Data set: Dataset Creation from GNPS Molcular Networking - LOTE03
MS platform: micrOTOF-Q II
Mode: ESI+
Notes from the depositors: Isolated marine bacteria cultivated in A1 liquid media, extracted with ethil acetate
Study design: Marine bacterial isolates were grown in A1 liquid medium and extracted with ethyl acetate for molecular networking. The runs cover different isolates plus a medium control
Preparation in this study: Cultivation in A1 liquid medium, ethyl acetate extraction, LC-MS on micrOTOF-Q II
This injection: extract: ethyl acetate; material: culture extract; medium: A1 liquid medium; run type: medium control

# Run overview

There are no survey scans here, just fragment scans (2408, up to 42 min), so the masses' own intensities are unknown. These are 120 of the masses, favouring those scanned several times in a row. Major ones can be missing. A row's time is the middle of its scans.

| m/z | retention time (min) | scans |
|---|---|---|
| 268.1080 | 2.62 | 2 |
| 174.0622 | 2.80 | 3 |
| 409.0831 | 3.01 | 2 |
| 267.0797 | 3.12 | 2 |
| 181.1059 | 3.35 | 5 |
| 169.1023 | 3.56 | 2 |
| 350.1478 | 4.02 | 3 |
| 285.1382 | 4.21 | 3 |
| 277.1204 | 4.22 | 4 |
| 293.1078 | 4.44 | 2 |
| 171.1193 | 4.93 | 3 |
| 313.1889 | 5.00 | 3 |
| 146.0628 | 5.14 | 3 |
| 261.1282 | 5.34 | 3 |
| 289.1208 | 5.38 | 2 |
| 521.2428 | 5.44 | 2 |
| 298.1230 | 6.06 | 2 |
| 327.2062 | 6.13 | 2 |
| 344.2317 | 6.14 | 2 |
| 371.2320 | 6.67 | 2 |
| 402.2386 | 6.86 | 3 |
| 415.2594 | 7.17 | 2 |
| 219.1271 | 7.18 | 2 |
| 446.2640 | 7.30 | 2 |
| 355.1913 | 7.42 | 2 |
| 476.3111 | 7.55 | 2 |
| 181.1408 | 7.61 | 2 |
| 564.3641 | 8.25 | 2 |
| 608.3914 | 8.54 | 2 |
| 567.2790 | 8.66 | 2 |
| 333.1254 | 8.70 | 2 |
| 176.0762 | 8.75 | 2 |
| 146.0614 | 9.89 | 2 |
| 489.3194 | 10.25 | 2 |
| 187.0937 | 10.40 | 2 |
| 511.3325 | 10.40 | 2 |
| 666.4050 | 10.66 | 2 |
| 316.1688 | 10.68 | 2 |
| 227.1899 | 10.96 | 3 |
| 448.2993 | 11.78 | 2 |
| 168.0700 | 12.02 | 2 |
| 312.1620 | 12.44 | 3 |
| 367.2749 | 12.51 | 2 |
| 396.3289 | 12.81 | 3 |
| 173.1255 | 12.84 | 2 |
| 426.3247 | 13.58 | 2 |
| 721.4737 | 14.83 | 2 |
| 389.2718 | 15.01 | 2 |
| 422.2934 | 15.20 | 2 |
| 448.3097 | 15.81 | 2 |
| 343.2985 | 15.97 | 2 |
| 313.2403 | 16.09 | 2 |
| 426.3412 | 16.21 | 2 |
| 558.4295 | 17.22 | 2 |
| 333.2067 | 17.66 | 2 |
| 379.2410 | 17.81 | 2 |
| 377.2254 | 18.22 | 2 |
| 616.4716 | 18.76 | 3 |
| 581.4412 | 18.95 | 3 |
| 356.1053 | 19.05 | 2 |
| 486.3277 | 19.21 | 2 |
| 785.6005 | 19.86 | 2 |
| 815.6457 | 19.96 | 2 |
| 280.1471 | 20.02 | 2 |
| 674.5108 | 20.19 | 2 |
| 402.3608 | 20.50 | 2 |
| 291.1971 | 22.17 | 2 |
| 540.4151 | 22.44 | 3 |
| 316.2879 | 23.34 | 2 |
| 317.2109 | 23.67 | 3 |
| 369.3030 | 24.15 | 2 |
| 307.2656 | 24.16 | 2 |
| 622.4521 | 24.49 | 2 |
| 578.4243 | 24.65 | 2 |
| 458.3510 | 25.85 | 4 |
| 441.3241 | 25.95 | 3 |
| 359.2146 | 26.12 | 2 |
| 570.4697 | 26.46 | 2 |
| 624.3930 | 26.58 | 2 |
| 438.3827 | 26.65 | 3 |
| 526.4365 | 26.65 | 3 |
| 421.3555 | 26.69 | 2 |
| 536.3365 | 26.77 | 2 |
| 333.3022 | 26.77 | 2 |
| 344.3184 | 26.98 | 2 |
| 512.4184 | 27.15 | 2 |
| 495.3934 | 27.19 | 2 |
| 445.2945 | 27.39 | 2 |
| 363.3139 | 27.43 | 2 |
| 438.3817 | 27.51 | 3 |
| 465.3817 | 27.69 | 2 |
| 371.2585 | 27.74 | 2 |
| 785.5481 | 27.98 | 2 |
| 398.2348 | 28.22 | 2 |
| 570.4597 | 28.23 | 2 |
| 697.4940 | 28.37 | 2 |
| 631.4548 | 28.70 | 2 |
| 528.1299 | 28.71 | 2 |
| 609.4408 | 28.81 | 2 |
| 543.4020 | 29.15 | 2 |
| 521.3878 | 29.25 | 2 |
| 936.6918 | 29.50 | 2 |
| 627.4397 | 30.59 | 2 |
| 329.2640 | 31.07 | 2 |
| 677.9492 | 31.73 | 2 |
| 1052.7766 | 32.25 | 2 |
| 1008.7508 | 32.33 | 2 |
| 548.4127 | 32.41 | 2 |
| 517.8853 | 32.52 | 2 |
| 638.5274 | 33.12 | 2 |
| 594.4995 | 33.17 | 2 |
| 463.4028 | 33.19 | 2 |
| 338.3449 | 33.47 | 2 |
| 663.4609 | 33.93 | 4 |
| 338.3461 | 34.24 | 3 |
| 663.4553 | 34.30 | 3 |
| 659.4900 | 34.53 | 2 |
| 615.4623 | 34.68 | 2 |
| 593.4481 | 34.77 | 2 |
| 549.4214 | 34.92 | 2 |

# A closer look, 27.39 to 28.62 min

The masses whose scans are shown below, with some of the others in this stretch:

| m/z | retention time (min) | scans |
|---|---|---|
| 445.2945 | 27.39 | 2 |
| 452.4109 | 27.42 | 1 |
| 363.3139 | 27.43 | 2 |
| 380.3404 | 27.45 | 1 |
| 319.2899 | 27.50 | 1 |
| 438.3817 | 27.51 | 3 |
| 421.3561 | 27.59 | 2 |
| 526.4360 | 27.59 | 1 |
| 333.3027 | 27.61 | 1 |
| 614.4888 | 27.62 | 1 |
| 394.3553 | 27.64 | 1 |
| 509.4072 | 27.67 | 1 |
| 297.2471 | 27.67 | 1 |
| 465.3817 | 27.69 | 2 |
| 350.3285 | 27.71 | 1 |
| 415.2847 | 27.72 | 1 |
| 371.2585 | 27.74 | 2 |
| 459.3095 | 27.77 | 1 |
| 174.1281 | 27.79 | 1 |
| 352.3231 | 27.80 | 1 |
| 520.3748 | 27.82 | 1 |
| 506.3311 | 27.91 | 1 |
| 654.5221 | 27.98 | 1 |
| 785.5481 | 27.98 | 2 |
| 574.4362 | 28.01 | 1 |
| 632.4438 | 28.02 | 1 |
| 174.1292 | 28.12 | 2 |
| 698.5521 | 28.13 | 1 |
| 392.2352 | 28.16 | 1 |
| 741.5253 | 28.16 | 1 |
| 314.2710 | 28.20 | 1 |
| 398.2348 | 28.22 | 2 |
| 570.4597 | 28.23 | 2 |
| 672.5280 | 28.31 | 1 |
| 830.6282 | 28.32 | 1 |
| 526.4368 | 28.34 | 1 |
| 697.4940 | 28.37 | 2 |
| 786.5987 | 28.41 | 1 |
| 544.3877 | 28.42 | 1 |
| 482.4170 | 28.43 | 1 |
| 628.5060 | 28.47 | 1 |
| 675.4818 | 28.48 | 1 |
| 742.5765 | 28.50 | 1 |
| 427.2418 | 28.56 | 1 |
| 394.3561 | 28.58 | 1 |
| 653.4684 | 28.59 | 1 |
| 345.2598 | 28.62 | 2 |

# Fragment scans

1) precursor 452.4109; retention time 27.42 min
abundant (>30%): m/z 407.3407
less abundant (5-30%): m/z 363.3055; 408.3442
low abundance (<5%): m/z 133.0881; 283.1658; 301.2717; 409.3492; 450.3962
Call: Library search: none. Ranked ion formulas (unconfirmed): C28H54NO3+ 0.13.

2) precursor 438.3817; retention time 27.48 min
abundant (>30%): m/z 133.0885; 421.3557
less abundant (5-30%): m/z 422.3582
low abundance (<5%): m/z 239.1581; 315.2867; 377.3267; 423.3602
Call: Ion formula C23H52NO6+; adduct and structure open. Confidence 0.99. Likely class: Organooxygen compounds.
Peak formulas, by exact mass: 421.3557 C23H49O6+ (NH3 lost)

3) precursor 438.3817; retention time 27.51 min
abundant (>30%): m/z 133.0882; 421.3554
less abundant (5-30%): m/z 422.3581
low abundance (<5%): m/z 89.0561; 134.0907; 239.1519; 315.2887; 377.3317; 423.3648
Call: Ion formula C23H52NO6+; adduct and structure open. Confidence 0.99. Likely class: Organooxygen compounds.
Peak formulas, by exact mass: 421.3554 C23H49O6+ (NH3 lost)

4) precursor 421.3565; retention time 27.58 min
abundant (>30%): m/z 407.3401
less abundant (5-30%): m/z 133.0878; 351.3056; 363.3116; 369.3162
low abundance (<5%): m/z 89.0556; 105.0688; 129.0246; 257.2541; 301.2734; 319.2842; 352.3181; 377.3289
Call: Ion formula C23H49O6+; adduct and structure open. This ion alone may not settle the call. Confidence 0.93.
Peak formulas, by exact mass: 363.3116 C20H43O5+ (C3H6O lost) | 407.3401 C22H47O6+ (CH2 lost)

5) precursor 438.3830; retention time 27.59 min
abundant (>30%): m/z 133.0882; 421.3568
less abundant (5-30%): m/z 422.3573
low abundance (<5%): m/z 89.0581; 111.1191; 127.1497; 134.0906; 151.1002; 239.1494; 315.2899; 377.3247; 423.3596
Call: Best ion formula, uncertain: C23H52NO6+. The call may need more than this one scan.

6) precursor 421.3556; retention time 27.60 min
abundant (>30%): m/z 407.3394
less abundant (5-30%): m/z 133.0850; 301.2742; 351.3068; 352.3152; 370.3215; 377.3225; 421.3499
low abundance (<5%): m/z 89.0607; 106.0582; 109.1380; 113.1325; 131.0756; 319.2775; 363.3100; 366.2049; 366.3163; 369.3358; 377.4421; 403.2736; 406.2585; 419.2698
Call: Best ion formula, uncertain: C23H49O6+. The call may need more than this one scan. Confidence 0.59.
Structure candidates for C23H48O6 [M+H]+, most likely first: CCCCCCCCCCCC(C)OCCOCCOCCOCCOCCO (in silico) (0.05) | 2-[2-[2-[2-(2-tridecoxyethoxy)ethoxy]ethoxy]ethoxy]ethanol, CCCCCCCCCCCCCOCCOCCOCCOCCOCCO (0.04) | CCCCCCCCCC(CCC)OCCOCCOCCOCCOCCO (0.04) | none of these (0.87)
Peak formulas, by exact mass: 301.2742 C18H37O3+ (C5H12O3 lost) | 363.3100 C20H43O5+ (C3H6O lost) | 407.3394 C22H47O6+ (CH2 lost) | 421.3499 C23H49O6+ (precursor)

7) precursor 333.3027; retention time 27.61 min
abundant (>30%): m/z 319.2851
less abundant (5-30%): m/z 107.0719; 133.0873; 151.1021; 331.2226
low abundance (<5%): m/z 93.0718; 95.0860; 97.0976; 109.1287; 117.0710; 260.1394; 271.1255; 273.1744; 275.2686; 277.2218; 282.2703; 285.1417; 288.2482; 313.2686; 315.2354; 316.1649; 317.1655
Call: Best ion formula, uncertain: C19H41O4+. Confidence 0.61.
Structure candidates for C19H40O4 [M+H]+, most likely first: 2-[2-(2-tridecoxyethoxy)ethoxy]ethanol, CCCCCCCCCCCCCOCCOCCOCCO (0.38) | 2-[2-[2-(11-methyldodecoxy)ethoxy]ethoxy]ethanol, CC(C)CCCCCCCCCCOCCOCCOCCO (0.04) | 2-[2-(2-tridecan-6-yloxyethoxy)ethoxy]ethanol, CCCCCCCC(CCCCC)OCCOCCOCCO (0.04) | 2-[2-(2-tridecan-5-yloxyethoxy)ethoxy]ethanol, CCCCCCCCC(CCCC)OCCOCCOCCO (0.04) | none of these (0.50)
Peak formulas, by exact mass: 319.2851 C18H39O4+ (CH2 lost)

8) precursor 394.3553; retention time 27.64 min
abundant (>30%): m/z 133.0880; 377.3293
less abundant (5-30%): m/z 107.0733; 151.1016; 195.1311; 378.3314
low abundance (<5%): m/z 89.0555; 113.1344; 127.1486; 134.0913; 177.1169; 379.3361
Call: C21H48NO5+; most likely C21H44O5 as [M+NH4]+. No structure assigned. Confidence 0.95. Likely class: Organooxygen compounds.
Peak formulas, by exact mass: 377.3293 C21H45O5+ (NH3 lost)

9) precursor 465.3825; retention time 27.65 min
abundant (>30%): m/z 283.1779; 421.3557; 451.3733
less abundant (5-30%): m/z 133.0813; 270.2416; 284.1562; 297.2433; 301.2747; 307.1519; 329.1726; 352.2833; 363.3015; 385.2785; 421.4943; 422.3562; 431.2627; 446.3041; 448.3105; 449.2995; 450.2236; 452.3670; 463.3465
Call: Best ion formula, uncertain: C25H53O7+.

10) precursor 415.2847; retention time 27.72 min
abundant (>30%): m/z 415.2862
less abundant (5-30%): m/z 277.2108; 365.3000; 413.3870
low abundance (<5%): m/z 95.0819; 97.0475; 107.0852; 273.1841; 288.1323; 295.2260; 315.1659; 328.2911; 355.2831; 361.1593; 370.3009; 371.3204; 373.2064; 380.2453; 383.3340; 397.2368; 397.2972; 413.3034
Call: Appears at about the same time as scan 8, and together they fit one molecule, C21H44O5, as [M+NH4]+ there and [M+K]+ here. Without that clue: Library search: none. No formula scored well. Mass differences fit H2O + NH3 to 380.2453. Low-mass fragments fit 107.0852 C8H11+.

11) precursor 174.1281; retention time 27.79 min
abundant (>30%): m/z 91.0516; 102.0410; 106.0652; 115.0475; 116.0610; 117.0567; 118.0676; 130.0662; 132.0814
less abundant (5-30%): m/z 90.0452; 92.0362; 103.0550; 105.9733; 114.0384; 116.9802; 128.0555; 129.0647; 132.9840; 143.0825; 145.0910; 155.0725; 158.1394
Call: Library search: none. No formula scored well. Mass differences fit C5H8 to 106.0652. Low-mass fragments fit 132.0814 C9H10N+, 130.0662 C9H8N+, 106.0652 C7H8N+, 103.0550 C8H7+. Possible markers: 130.0662 (indole methylene).

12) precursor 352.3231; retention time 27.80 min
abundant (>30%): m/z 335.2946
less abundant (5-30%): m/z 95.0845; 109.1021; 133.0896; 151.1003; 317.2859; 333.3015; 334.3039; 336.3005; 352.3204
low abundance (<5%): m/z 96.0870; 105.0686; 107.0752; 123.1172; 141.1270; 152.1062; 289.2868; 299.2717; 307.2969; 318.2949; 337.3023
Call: Ion formula C22H42NO2+; adduct and structure open. Confidence 1.00.
Peak formulas, by exact mass: 95.0845 C7H11+ | 109.1021 C8H13+ | 151.1003 C9H13NO+• | 299.2717 C22H35+ (2 H2O + NH3 lost) | 317.2859 C22H37O+ (H2O + NH3 lost) | 335.2946 C22H39O2+ (NH3 lost) | 352.3204 C22H42NO2+ (precursor)

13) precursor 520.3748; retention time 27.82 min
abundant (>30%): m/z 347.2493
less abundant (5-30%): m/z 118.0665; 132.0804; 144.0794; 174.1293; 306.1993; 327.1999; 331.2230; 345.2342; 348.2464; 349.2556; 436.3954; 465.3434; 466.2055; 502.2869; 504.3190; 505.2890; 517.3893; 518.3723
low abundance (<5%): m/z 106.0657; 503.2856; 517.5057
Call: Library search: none. No formula scored well. Low-mass fragments fit 174.1293 C12H16N+, 132.0804 C9H10N+, 118.0665 C8H8N+.

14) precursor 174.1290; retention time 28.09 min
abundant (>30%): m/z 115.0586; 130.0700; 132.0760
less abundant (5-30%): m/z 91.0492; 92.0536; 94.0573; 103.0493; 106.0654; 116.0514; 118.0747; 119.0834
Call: C12H16N+; most likely C12H15N as [M+H]+. No structure assigned. Much of the strong signal is not assigned to this ion.

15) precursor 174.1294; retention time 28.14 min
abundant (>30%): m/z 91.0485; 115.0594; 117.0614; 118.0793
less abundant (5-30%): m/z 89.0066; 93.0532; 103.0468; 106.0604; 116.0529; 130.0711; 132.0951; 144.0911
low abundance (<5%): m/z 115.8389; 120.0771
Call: Best ion formula, uncertain: C12H16N+. Much of the strong signal is not assigned to this ion.

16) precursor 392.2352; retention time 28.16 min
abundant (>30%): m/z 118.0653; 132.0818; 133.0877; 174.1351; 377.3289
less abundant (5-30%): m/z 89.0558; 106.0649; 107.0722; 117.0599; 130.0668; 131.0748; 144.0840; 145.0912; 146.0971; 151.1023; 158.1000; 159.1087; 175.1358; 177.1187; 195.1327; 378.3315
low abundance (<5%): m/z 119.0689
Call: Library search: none. No formula scored well. Low-mass fragments fit 132.0818 C9H10N+, 118.0653 C8H8N+, 106.0649 C7H8N+.

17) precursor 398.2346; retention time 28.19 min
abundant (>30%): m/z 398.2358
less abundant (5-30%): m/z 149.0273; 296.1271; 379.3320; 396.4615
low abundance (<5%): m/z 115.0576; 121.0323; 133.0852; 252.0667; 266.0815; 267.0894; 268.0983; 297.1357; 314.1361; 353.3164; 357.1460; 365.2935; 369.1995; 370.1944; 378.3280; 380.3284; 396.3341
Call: Ion formula C24H32NO4+; adduct and structure open.

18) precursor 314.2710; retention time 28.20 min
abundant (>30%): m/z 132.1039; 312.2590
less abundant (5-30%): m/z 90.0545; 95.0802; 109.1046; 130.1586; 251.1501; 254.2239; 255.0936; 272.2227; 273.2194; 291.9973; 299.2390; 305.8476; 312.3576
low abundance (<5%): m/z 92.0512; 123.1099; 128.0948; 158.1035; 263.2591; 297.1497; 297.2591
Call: C18H36NO3+; most likely C18H35NO3 as [M+H]+. No structure assigned. Much of the strong signal is not assigned to this ion.

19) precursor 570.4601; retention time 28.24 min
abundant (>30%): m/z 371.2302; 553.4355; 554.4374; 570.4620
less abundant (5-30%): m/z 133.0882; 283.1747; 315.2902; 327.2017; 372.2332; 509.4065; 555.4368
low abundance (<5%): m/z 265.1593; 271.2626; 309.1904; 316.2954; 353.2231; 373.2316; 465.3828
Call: C29H64NO9+; most likely C29H60O9 as [M+NH4]+. No structure assigned. Confidence 0.82. Likely class: Organooxygen compounds.
Structure candidates for C29H60O9 [M+NH4]+, most likely first: CCCCCCCCCCCCCOCCOCCOCCOCCOCCOCCOCCOCCO (0.24) | none of these (0.76)
Peak formulas, by exact mass: 283.1747 C12H27O7+ | 309.1904 C14H29O7+ | 327.2017 C14H31O8+ | 371.2302 C16H35O9+ (C13H29N lost) | 509.4065 C27H57O8+ (C2H7NO lost) | 553.4355 C29H61O9+ (NH3 lost) | 570.4620 C29H64NO9+ (precursor)

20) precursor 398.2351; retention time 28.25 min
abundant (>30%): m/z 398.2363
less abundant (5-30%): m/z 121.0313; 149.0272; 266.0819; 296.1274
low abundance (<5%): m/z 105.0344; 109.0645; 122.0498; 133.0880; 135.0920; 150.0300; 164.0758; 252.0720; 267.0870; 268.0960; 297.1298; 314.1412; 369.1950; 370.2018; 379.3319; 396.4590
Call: [M+H]+ of C24H31NO4; best candidate, uncertain: Diethylamino hydroxybenzoyl hexyl benzoate, CCCCCCOC(=O)c1ccccc1C(=O)c1ccc(N(CC)CC)cc1O. Confidence 0.53. Likely class: Benzene and substituted derivatives.
Structure candidates for C24H31NO4 [M+H]+, most likely first: Diethylamino hydroxybenzoyl hexyl benzoate, CCCCCCOC(=O)c1ccccc1C(=O)c1ccc(N(CC)CC)cc1O (0.53) | none of these (0.47)
Peak formulas, by exact mass: 268.0960 C16H14NO3+ (C8H18O lost) | 296.1274 C18H18NO3+ (C6H14O lost) | 314.1412 C18H20NO4+ (C6H12 lost) | 369.1950 C22H27NO4+• | 370.2018 C22H28NO4+ (C2H4 lost) | 398.2363 C24H32NO4+ (precursor)

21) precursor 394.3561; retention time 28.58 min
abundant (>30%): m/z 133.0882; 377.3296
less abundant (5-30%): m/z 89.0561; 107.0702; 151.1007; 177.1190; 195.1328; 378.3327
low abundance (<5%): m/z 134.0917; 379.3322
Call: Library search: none. No formula scored well. Low-mass fragments fit 107.0702 C4H11O3+.

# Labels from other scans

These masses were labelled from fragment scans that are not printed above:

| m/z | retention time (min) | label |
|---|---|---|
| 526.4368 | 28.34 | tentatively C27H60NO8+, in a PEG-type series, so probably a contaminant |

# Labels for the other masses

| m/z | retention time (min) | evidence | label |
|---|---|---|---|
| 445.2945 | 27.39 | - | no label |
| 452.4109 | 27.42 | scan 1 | no label |
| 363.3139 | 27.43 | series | probably an ethoxylated polymer, in a series 44.026 Da apart in neutral mass |
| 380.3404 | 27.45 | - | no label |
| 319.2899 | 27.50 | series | probably an ethoxylated polymer, in a series 44.026 Da apart in neutral mass |
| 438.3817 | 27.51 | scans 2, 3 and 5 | C23H52NO6+, in a PEG-type series, so probably a contaminant |
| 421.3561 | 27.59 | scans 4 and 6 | probably C23H49O6+, in a PEG-type series, so probably a contaminant |
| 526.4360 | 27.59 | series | probably an ethoxylated polymer, in a series 44.026 Da apart in neutral mass |
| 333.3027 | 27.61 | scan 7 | tentatively C19H41O4+ |
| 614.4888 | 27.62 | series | probably an ethoxylated polymer, in a series 44.026 Da apart in neutral mass |
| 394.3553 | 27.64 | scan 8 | probably C21H44O5 [M+NH4]+, in a PEG-type series, so probably a contaminant |
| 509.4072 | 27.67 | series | probably an ethoxylated polymer, in a series 44.026 Da apart in neutral mass |
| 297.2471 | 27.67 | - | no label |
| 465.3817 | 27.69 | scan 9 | tentatively C25H53O7+, in a PEG-type series, so probably a contaminant |
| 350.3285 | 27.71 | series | probably an ethoxylated polymer, in a series 44.026 Da apart in neutral mass |
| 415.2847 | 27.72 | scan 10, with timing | probably [M+K]+ of the molecule that gives 394.3553 (C21H44O5), in a PEG-type series, so probably a contaminant |
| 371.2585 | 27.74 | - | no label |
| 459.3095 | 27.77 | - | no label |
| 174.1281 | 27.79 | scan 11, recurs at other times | no label (perhaps background, or a peak's tail) |
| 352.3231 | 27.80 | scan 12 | C22H42NO2+ |
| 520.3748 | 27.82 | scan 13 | no label |
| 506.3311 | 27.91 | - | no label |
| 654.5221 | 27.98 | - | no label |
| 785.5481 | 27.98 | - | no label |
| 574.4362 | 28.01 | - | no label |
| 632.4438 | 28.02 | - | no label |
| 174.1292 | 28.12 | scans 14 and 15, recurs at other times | probably C12H15N [M+H]+ (the spectrum may be mixed) (perhaps background, or a peak's tail) |
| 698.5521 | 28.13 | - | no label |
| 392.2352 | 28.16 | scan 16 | no label |
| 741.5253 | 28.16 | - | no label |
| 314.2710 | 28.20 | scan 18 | probably C18H35NO3 [M+H]+ (the spectrum may be mixed) |
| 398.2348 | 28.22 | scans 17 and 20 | tentatively Diethylamino hydroxybenzoyl hexyl benzoate, C24H31NO4 [M+H]+ |
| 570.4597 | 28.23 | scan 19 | probably C29H60O9 [M+NH4]+, in a PEG-type series, so probably a contaminant |
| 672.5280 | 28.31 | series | probably an ethoxylated polymer, in a series 44.026 Da apart in neutral mass |
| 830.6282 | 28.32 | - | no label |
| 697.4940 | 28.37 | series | probably an ethoxylated polymer, in a series 44.026 Da apart in neutral mass |
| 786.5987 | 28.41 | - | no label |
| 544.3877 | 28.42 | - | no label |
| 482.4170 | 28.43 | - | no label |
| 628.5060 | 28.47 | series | probably an ethoxylated polymer, in a series 44.026 Da apart in neutral mass |
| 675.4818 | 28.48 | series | probably an ethoxylated polymer, in a series 44.026 Da apart in neutral mass |
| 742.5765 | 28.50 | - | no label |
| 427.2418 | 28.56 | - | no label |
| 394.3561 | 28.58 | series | probably an ethoxylated polymer, in a series 44.026 Da apart in neutral mass |
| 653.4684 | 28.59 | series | probably an ethoxylated polymer, in a series 44.026 Da apart in neutral mass |
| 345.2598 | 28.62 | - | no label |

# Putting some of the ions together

- At 27.64 min, 2 masses probably come from one molecule, C21H44O5, in a PEG-type series, so probably a contaminant: 394.3553 [M+NH4]+ and 415.2847 [M+K]+.